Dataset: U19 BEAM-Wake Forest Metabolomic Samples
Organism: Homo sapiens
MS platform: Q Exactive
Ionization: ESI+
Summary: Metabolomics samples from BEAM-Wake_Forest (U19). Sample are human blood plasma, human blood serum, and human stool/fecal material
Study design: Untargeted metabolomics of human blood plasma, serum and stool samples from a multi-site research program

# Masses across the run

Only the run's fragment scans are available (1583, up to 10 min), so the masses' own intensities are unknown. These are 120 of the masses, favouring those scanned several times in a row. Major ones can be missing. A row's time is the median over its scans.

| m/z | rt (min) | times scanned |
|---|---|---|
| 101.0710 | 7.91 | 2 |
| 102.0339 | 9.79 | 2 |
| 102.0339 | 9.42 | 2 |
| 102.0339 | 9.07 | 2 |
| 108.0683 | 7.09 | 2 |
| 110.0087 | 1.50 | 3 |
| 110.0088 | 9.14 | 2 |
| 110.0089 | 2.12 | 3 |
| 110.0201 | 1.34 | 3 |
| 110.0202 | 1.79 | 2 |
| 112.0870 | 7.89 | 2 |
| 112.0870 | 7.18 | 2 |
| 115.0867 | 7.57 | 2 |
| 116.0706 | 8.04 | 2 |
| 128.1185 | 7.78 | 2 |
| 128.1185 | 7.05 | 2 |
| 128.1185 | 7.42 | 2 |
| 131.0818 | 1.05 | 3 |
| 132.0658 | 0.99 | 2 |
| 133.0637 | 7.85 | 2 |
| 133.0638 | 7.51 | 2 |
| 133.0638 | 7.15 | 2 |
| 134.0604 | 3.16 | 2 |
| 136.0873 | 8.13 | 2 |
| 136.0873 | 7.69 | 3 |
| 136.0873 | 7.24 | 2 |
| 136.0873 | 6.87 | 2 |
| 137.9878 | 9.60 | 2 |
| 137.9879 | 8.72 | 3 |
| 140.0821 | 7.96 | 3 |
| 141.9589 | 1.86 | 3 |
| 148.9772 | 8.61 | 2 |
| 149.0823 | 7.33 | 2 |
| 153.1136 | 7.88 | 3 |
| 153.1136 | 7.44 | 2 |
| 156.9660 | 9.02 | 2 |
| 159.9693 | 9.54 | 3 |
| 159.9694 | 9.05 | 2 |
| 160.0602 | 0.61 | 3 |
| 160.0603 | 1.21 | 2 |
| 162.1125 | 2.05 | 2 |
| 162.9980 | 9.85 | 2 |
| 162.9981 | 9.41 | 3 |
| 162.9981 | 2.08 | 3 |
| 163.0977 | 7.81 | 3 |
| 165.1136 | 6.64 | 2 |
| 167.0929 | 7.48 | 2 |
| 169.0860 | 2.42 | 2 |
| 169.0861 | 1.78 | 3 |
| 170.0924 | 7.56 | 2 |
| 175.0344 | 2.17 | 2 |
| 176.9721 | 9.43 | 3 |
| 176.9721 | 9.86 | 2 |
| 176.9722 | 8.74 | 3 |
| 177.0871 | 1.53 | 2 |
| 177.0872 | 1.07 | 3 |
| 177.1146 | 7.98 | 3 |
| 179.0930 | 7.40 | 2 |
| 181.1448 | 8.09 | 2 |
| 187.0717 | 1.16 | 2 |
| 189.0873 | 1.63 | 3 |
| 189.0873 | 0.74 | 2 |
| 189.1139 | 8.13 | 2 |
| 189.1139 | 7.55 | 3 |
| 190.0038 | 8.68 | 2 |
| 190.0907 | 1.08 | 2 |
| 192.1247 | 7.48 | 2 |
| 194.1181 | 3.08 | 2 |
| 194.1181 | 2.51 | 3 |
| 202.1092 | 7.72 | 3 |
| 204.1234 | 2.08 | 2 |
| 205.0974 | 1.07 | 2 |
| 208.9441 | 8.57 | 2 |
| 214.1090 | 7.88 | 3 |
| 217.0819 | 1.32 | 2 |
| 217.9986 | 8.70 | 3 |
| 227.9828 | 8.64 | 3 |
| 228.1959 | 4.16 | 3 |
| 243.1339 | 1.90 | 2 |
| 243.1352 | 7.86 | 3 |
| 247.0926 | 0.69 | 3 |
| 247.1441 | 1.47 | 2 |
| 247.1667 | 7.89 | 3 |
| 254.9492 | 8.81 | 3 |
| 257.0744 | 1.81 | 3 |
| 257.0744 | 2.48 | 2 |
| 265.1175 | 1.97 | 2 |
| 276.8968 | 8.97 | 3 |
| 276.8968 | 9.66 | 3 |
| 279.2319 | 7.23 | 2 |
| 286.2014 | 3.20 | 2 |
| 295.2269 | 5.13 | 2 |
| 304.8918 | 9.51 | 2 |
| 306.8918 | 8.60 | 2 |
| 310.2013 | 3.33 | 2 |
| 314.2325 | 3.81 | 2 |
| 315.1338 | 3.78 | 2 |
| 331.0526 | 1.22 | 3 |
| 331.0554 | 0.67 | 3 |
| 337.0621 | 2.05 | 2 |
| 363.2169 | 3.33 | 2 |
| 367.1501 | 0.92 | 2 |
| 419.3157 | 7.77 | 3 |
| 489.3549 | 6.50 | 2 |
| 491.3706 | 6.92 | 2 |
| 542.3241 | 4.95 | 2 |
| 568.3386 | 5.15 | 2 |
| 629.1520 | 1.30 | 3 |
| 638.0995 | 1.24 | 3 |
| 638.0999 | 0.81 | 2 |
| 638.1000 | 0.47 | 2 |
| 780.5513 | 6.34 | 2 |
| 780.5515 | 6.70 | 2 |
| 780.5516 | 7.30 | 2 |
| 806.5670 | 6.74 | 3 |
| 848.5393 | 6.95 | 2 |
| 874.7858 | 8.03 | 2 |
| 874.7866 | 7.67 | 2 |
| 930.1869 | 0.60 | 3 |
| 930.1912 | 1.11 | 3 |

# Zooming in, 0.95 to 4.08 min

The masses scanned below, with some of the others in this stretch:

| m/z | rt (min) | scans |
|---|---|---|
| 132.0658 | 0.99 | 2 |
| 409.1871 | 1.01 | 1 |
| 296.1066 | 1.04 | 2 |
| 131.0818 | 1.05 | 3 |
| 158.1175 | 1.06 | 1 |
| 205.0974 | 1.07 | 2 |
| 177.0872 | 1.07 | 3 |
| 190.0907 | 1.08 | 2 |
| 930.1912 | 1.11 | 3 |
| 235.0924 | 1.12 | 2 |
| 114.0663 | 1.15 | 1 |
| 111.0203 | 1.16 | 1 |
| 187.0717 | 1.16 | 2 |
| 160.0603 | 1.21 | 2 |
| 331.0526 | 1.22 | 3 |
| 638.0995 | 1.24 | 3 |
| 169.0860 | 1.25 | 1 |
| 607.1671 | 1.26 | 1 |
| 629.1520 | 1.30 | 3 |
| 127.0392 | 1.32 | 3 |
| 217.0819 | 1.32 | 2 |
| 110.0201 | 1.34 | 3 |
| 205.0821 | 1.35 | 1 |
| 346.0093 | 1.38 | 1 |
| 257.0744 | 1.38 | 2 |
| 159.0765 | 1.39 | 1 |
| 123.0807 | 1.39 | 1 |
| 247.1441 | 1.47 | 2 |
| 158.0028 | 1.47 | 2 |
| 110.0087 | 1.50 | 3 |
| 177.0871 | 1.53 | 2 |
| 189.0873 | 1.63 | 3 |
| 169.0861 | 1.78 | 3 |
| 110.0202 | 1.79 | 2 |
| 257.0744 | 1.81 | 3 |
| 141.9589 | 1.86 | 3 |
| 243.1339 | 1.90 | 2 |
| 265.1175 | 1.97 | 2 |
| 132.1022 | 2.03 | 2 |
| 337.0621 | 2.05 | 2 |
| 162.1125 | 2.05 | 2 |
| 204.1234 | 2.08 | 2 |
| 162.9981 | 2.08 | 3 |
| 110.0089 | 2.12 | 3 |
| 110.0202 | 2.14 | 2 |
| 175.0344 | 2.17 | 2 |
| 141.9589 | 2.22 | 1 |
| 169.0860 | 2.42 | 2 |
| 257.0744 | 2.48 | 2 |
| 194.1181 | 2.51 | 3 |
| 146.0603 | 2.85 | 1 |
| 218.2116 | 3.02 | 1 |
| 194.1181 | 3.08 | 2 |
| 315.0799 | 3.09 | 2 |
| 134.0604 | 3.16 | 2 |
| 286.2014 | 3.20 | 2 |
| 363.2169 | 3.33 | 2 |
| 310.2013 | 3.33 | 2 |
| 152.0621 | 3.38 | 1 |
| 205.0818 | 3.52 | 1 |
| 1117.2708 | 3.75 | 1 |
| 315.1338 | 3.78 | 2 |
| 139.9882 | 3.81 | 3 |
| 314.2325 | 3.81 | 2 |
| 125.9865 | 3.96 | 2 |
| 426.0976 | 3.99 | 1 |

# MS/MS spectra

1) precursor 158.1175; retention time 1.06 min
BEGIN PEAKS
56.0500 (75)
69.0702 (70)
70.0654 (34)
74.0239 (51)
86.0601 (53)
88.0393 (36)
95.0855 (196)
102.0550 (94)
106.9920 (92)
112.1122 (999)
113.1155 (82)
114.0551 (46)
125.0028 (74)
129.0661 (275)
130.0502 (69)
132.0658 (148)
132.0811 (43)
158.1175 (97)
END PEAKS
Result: C8H16NO2+; most likely C8H15NO2 as [M+H]+. No structure assigned. Estimated probability 0.77.
Annotated peaks:
- 56.0500: C3H6N+
- 69.0702: C5H9+ (loss of C3H7NO2)
- 74.0239: C2H4NO2+ (loss of C6H12)
- 86.0601: C4H8NO+ (loss of C4H8O)
- 95.0855: C7H11+ (loss of CH5NO2)
- 102.0550: C4H8NO2+ (loss of C4H8)
- 112.1122: C7H14N+ (loss of CH2O2)
- 114.0551: C5H8NO2+ (loss of C3H8)
- 158.1175: C8H16NO2+ (precursor)
Structure candidates for C8H15NO2 [M+H]+, most likely first:
- 2-aminooct-5-enoic acid, CCC=CCCC(N)C(=O)O, p=0.46
- 2-amino-6-methylhept-5-enoic acid, CC(C)=CCCC(N)C(=O)O, p=0.05
- 5-propylpyrrolidine-2-carboxylic acid, CCCC1CCC(C(=O)O)N1, p=0.03
- none of these, p=0.46

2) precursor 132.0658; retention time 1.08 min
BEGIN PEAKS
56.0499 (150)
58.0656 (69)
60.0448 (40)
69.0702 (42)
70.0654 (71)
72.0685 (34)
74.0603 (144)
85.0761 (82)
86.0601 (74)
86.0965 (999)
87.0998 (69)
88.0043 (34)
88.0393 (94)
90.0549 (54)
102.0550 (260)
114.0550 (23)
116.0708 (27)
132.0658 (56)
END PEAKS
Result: Best ion formula, uncertain: C5H10NO3+. Much of the strong signal is not assigned to this ion.

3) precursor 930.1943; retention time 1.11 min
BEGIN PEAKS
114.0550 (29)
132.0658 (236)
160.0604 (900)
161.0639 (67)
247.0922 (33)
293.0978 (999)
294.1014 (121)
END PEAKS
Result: Small ions: 160.0604 C6H10NO4+, 132.0658 C5H10NO3+.

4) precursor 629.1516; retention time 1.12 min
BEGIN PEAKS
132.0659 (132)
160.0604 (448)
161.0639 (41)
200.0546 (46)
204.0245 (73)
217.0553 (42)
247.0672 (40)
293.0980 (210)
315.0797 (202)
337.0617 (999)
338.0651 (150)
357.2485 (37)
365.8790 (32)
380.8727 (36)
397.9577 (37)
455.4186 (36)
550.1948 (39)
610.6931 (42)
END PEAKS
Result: Small ions: 160.0604 C6H10NO4+, 132.0659 C5H10NO3+.

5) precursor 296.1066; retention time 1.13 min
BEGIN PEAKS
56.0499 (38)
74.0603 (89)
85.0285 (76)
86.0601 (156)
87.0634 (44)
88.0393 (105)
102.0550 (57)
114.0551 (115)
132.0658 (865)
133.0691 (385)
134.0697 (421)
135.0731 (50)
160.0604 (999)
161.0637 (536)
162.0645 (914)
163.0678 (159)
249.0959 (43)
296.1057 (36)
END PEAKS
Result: Small ions: 132.0658 C5H10NO3+, 114.0551 C5H8NO2+, 102.0550 C4H8NO2+, 88.0393 C3H6NO2+, 86.0601 C4H8NO+, 85.0285 C4H5O2+, 74.0603 C3H8NO+.

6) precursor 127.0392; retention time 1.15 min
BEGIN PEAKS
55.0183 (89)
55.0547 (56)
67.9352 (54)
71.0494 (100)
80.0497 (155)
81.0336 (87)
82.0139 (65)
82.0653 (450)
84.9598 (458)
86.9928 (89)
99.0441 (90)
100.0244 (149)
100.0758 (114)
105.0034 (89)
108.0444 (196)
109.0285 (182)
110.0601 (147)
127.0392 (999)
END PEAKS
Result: Ion formula C6H7O3+; adduct and structure open. A better scan would help confirm this. Much of the strong signal is not assigned to this ion.

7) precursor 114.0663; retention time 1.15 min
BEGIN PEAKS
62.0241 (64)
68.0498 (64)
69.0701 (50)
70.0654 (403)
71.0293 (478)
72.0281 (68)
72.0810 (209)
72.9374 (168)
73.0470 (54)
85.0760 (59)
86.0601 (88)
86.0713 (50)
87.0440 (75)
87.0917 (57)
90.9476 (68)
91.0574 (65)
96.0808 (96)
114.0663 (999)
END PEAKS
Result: C4H8N3O+; most likely C4H7N3O as [M+H]+. No structure assigned.

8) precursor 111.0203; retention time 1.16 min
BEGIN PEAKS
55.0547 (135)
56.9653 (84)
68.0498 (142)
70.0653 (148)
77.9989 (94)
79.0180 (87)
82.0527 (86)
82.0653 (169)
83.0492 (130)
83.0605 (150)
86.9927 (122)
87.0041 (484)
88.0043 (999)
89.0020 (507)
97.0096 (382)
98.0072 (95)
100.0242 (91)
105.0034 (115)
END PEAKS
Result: Unknown.

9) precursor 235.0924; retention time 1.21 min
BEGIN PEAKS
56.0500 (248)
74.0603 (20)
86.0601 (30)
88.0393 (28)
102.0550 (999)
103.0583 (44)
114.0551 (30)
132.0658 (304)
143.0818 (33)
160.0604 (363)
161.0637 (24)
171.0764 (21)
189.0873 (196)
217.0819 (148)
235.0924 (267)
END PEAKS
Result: Likely Ethylenediaminetriacetic acid, O=C(O)CNCCN(CC(=O)O)CC(=O)O (C8H14N2O6, [M+H]+). Estimated probability 0.71.
Annotated peaks:
- 56.0500: C3H6N+
- 102.0550: C4H8NO2+ (*CCNCC(=O)O)
- 132.0658: C5H10NO3+
- 160.0604: C6H10NO4+ (*CCN(CC(=O)O)CC(=O)O)
- 189.0873: C7H13N2O4+ (loss of CH2O2)
- 217.0819: C8H13N2O5+ (loss of H2O)
- 235.0924: C8H15N2O6+ (precursor)
Structure candidates for C8H14N2O6 [M+H]+, most likely first:
- Ethylenediaminetriacetic acid, O=C(O)CNCCN(CC(=O)O)CC(=O)O, p=0.71
- none of these, p=0.29

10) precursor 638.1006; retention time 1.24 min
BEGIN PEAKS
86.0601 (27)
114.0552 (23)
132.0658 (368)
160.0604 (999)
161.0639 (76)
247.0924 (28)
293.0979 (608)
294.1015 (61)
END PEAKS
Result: Small ions: 160.0604 C6H10NO4+, 132.0658 C5H10NO3+.

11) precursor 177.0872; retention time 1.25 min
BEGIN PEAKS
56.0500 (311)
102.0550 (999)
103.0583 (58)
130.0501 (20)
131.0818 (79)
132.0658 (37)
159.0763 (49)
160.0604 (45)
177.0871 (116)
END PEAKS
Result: Likely Ethylenediaminediacetic acid, O=C(O)CNCCNCC(=O)O (C6H12N2O4, [M+H]+). Estimated probability 0.72.
Annotated peaks:
- 56.0500: C3H6N+
- 102.0550: C4H8NO2+ (*CCNCC(=O)O)
- 131.0818: C5H11N2O2+ (loss of CH2O2)
- 159.0763: C6H11N2O3+ (loss of H2O)
- 160.0604: C6H10NO4+ (loss of NH3)
- 177.0871: C6H13N2O4+ (precursor)
Structure candidates for C6H12N2O4 [M+H]+, most likely first:
- Ethylenediaminediacetic acid, O=C(O)CNCCNCC(=O)O, p=0.72
- 2-[2-aminoethyl(carboxymethyl)amino]acetic acid, NCCN(CC(=O)O)CC(=O)O, p=0.11
- none of these, p=0.17

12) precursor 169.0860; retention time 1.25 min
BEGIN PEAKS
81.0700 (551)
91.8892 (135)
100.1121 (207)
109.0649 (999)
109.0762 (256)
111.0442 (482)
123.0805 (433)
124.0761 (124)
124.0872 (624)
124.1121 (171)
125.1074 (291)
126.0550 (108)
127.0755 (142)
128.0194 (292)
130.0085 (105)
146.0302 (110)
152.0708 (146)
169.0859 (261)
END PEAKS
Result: C9H13O3+; most likely C9H12O3 as [M+H]+. No structure assigned.

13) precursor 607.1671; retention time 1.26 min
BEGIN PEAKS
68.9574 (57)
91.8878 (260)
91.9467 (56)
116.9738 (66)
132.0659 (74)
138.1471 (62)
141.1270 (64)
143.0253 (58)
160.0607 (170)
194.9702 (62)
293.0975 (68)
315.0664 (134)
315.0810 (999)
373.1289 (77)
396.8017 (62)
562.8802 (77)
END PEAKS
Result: Small ions: 160.0607 C6H10NO4+, 132.0659 C5H10NO3+.

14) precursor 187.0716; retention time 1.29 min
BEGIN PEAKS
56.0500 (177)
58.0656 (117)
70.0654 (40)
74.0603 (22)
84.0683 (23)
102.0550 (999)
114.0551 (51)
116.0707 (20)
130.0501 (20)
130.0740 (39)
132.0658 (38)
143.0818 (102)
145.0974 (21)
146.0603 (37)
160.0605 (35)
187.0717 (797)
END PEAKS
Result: Best ion formula, uncertain: C7H11N2O4+. Estimated probability 0.60.
Annotated peaks:
- 56.0500: C3H6N+
- 58.0656: C3H8N+
- 70.0654: C4H8N+
- 102.0550: C4H8NO2+ (loss of C3H3NO2)
- 114.0551: C5H8NO2+ (loss of C2H3NO2)
- 143.0818: C6H11N2O2+ (loss of CO2)
- 187.0717: C7H11N2O4+ (precursor)
Structure candidates for C7H11N2O4 [M]+, most likely first:
- O=C(O)C[N+]1(CC(=O)O)C=NCC1, p=0.11
- none of these, p=0.89

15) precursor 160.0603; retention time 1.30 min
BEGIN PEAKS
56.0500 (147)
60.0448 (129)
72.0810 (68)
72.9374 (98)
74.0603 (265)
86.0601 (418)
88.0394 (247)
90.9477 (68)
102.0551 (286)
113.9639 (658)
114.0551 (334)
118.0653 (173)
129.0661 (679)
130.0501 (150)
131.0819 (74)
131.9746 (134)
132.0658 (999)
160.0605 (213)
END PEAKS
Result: Ion formula C6H10NO4+; adduct and structure open. Estimated probability 0.98.
Annotated peaks:
- 56.0500: C3H6N+
- 60.0448: C2H6NO+
- 72.0810: C4H10N+ (loss of C2O4)
- 74.0603: C3H8NO+ (loss of C3H2O3)
- 86.0601: C4H8NO+ (loss of C2H2O3)
- 88.0394: C3H6NO2+ (loss of C3H4O2)
- 102.0551: C4H8NO2+ (loss of C2H2O2)
- 114.0551: C5H8NO2+ (loss of CH2O2)
- 130.0501: C5H8NO3+ (loss of CH2O)
- 132.0658: C5H10NO3+ (loss of CO)
- 160.0605: C6H10NO4+ (precursor)
Structure candidates, most likely first:
- N-(2-hydroxyethyl)iminodiacetic acid, O=C(O)CN(CCO)CC(=O)O as [M+H-H2O]+, p=0.26
- 2-(2-oxomorpholin-4-yl)acetic acid, O=C(O)CN1CCOC(=O)C1 as [M+H]+, p=0.05
- none of these, p=0.69

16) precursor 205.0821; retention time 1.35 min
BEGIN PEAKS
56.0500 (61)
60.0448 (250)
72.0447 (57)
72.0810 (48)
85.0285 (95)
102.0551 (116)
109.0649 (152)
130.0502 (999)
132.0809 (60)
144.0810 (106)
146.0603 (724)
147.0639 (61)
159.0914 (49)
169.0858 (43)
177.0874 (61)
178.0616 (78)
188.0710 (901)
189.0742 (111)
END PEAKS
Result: Best ion formula, uncertain: C7H13N2O5+. Much of the strong signal is not assigned to this ion.

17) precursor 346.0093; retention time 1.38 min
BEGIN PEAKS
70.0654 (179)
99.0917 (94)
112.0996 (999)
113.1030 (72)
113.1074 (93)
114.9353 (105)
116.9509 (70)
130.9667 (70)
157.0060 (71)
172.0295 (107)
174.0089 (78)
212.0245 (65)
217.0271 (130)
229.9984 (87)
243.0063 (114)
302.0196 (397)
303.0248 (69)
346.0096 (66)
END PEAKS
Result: Mass differences fit CO2 to 302.0196. Small ions: 113.1074 C6H13N2+, 99.0917 C5H11N2+, 70.0654 C4H8N+. Often a marker: 70.0654 (proline immonium); isomers are possible.

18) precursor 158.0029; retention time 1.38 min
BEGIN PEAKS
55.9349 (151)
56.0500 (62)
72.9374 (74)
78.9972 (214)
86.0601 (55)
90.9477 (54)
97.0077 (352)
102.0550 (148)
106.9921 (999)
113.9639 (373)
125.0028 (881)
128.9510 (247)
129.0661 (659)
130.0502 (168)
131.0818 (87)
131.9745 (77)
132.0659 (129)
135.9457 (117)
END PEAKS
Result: Reads as iron adduct ion (FeC5H10O2+). A better scan would help confirm this. Estimated probability 0.95.

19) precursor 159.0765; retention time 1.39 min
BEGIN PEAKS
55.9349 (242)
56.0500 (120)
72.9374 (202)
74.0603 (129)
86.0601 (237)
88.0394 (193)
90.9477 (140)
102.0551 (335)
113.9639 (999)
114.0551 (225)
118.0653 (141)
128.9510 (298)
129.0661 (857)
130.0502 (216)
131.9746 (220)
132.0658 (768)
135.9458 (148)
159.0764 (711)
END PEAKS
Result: Ion formula C6H11N2O3+; adduct and structure open. Estimated probability 0.96.
Annotated peaks:
- 56.0500: C3H6N+
- 74.0603: C3H8NO+ (loss of C3H3NO2)
- 86.0601: C4H8NO+ (loss of C2H3NO2)
- 88.0394: C3H6NO2+ (loss of C3H5NO)
- 102.0551: C4H8NO2+ (loss of C2H3NO)
- 114.0551: C5H8NO2+ (loss of CH3NO)
- 129.0661: C5H9N2O2+ (loss of CH2O)
- 130.0502: C5H8NO3+ (loss of CH3N)
- 132.0658: C5H10NO3+ (loss of HCN)
- 159.0764: C6H11N2O3+ (precursor)

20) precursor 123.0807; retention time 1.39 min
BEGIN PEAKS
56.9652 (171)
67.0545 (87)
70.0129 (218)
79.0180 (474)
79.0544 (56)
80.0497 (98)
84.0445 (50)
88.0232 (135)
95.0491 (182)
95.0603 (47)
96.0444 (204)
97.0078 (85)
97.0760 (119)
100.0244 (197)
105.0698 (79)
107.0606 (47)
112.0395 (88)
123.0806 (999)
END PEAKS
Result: C8H11O+; most likely C8H10O as [M+H]+. No structure assigned.

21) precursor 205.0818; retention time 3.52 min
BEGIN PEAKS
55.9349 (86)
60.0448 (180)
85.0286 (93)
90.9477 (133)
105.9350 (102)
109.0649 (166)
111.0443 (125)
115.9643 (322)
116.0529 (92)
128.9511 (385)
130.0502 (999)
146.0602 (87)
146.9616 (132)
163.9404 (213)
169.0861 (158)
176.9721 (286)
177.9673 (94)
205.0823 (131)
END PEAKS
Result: Mass differences fit C2H5NO2 to 130.0502. Small ions: 169.0861 C9H13O3+, 130.0502 C5H8NO3+, 109.0649 C7H9O+, 85.0286 C4H5O2+, 60.0448 C2H6NO+.

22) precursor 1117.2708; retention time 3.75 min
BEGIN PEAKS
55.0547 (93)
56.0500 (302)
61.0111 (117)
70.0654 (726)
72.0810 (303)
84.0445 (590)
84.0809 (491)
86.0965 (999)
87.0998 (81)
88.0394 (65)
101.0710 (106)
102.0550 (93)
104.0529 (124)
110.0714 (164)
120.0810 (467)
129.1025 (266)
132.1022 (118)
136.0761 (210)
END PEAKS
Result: Small ions: 136.0761 C8H10NO+, 132.1022 C6H14NO2+, 129.1025 C6H13N2O+, 120.0810 C8H10N+, 110.0714 C5H8N3+, 102.0550 C4H8NO2+, 101.0710 C4H9N2O+, 88.0394 C3H6NO2+, 86.0965 C5H12N+, 84.0809 C5H10N+, 84.0445 C4H6NO+, 72.0810 C4H10N+, 70.0654 C4H8N+, 56.0500 C3H6N+, 55.0547 C4H7+. Often a marker: 136.0761 (tyrosine immonium), 120.0810 (phenylalanine immonium), 110.0714 (histidine immonium); isomers are possible.

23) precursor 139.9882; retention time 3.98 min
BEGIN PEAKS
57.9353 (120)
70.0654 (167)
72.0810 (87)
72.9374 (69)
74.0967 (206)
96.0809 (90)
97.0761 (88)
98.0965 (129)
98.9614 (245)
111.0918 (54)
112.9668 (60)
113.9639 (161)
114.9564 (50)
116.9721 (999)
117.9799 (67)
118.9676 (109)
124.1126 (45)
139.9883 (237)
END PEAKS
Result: Reads as inorganic or metal-containing ion. Estimated probability 0.80.

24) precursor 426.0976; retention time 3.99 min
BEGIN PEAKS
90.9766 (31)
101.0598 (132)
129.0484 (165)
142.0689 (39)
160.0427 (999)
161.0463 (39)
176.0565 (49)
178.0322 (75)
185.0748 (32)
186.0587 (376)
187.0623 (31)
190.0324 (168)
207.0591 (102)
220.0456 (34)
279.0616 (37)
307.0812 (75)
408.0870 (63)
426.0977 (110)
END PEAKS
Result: Ranked ion formulas (unconfirmed): C17H20N3O8S+, score 0.10. Small ions: 101.0598 C5H9O2+.

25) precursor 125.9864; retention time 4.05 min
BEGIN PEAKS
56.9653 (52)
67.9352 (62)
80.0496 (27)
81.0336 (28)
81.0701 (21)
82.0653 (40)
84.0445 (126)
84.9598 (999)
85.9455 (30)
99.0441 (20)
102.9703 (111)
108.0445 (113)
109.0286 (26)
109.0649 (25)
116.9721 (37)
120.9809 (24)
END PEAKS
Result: Reads as calcium adduct ion (CaC3H4NO2+). Estimated probability 0.65.

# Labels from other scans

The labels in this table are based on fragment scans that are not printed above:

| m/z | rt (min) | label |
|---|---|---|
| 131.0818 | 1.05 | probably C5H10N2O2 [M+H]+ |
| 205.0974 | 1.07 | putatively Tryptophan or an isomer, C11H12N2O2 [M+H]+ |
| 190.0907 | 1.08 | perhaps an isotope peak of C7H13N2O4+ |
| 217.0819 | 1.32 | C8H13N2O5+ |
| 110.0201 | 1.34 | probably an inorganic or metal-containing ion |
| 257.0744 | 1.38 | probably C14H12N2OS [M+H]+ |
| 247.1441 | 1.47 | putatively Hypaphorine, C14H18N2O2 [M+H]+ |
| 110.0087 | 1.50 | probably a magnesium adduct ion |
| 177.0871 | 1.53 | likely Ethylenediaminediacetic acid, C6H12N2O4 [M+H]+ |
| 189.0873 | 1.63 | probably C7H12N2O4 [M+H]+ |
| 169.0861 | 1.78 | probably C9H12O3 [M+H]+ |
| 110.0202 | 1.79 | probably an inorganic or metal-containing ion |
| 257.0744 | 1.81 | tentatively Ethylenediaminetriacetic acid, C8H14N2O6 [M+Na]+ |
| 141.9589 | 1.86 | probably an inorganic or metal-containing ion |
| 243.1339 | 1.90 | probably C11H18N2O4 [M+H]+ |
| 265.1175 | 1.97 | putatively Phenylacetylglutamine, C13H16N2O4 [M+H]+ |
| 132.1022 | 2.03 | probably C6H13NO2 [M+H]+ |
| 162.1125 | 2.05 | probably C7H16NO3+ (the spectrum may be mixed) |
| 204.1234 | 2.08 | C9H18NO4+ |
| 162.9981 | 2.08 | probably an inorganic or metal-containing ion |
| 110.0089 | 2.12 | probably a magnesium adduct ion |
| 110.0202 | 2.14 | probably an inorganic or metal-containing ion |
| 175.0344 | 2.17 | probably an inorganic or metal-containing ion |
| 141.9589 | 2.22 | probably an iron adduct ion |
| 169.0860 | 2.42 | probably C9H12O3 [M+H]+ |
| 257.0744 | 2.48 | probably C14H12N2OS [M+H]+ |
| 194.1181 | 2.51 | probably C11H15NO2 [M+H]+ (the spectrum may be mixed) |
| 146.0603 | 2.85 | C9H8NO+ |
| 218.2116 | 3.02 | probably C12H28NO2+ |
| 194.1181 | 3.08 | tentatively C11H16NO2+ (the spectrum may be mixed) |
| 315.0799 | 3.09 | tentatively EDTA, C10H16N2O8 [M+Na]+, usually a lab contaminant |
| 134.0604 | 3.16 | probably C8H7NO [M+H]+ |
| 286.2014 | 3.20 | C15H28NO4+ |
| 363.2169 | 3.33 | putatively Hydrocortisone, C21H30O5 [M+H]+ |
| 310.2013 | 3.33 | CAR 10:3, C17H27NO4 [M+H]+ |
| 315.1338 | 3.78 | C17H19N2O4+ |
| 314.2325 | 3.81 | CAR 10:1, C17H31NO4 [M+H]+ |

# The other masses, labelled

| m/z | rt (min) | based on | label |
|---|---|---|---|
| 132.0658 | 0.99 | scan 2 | tentatively C5H10NO3+ (the spectrum may be mixed) |
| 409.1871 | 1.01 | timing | probably [2M+H]+ of the molecule that gives 205.0974 (putatively Tryptophan or an isomer) |
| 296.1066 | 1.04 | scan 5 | unknown |
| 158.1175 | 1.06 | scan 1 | probably C8H15NO2 [M+H]+ |
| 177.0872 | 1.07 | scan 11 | likely Ethylenediaminediacetic acid, C6H12N2O4 [M+H]+ |
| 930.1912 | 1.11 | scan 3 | unknown |
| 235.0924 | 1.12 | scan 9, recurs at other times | likely Ethylenediaminetriacetic acid, C8H14N2O6 [M+H]+ (perhaps background, or a peak's tail) |
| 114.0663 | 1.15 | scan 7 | probably C4H7N3O [M+H]+ |
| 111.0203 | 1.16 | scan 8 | unknown |
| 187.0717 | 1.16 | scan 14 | tentatively C7H11N2O4+ |
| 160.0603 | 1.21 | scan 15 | C6H10NO4+ |
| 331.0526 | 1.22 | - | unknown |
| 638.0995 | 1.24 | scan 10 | unknown |
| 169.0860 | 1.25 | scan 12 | probably C9H12O3 [M+H]+ |
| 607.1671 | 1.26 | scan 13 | unknown |
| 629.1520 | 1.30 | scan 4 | unknown |
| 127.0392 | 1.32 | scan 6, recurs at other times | probably C6H7O3+ (the spectrum may be mixed) (perhaps background, or a peak's tail) |
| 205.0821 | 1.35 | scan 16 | tentatively C7H13N2O5+ (the spectrum may be mixed) |
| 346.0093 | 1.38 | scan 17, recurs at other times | unknown (perhaps background, or a peak's tail) |
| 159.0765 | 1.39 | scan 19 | C6H11N2O3+ |
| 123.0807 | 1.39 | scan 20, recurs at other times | probably C8H10O [M+H]+ (perhaps background, or a peak's tail) |
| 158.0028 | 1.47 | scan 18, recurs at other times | probably an iron adduct ion (perhaps background, or a peak's tail) |
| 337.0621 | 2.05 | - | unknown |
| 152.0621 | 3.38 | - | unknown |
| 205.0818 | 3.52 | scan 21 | unknown |
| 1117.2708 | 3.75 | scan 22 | unknown |
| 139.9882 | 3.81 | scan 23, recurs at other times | probably an inorganic or metal-containing ion (perhaps background, or a peak's tail) |
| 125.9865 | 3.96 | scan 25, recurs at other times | probably a calcium adduct ion (perhaps background, or a peak's tail) |
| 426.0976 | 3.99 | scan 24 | unknown |

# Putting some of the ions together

- At 1.07 min, 2 masses probably come from one molecule, putatively Tryptophan or an isomer (C11H12N2O2): 205.0974 [M+H]+ and 409.1871 [2M+H]+.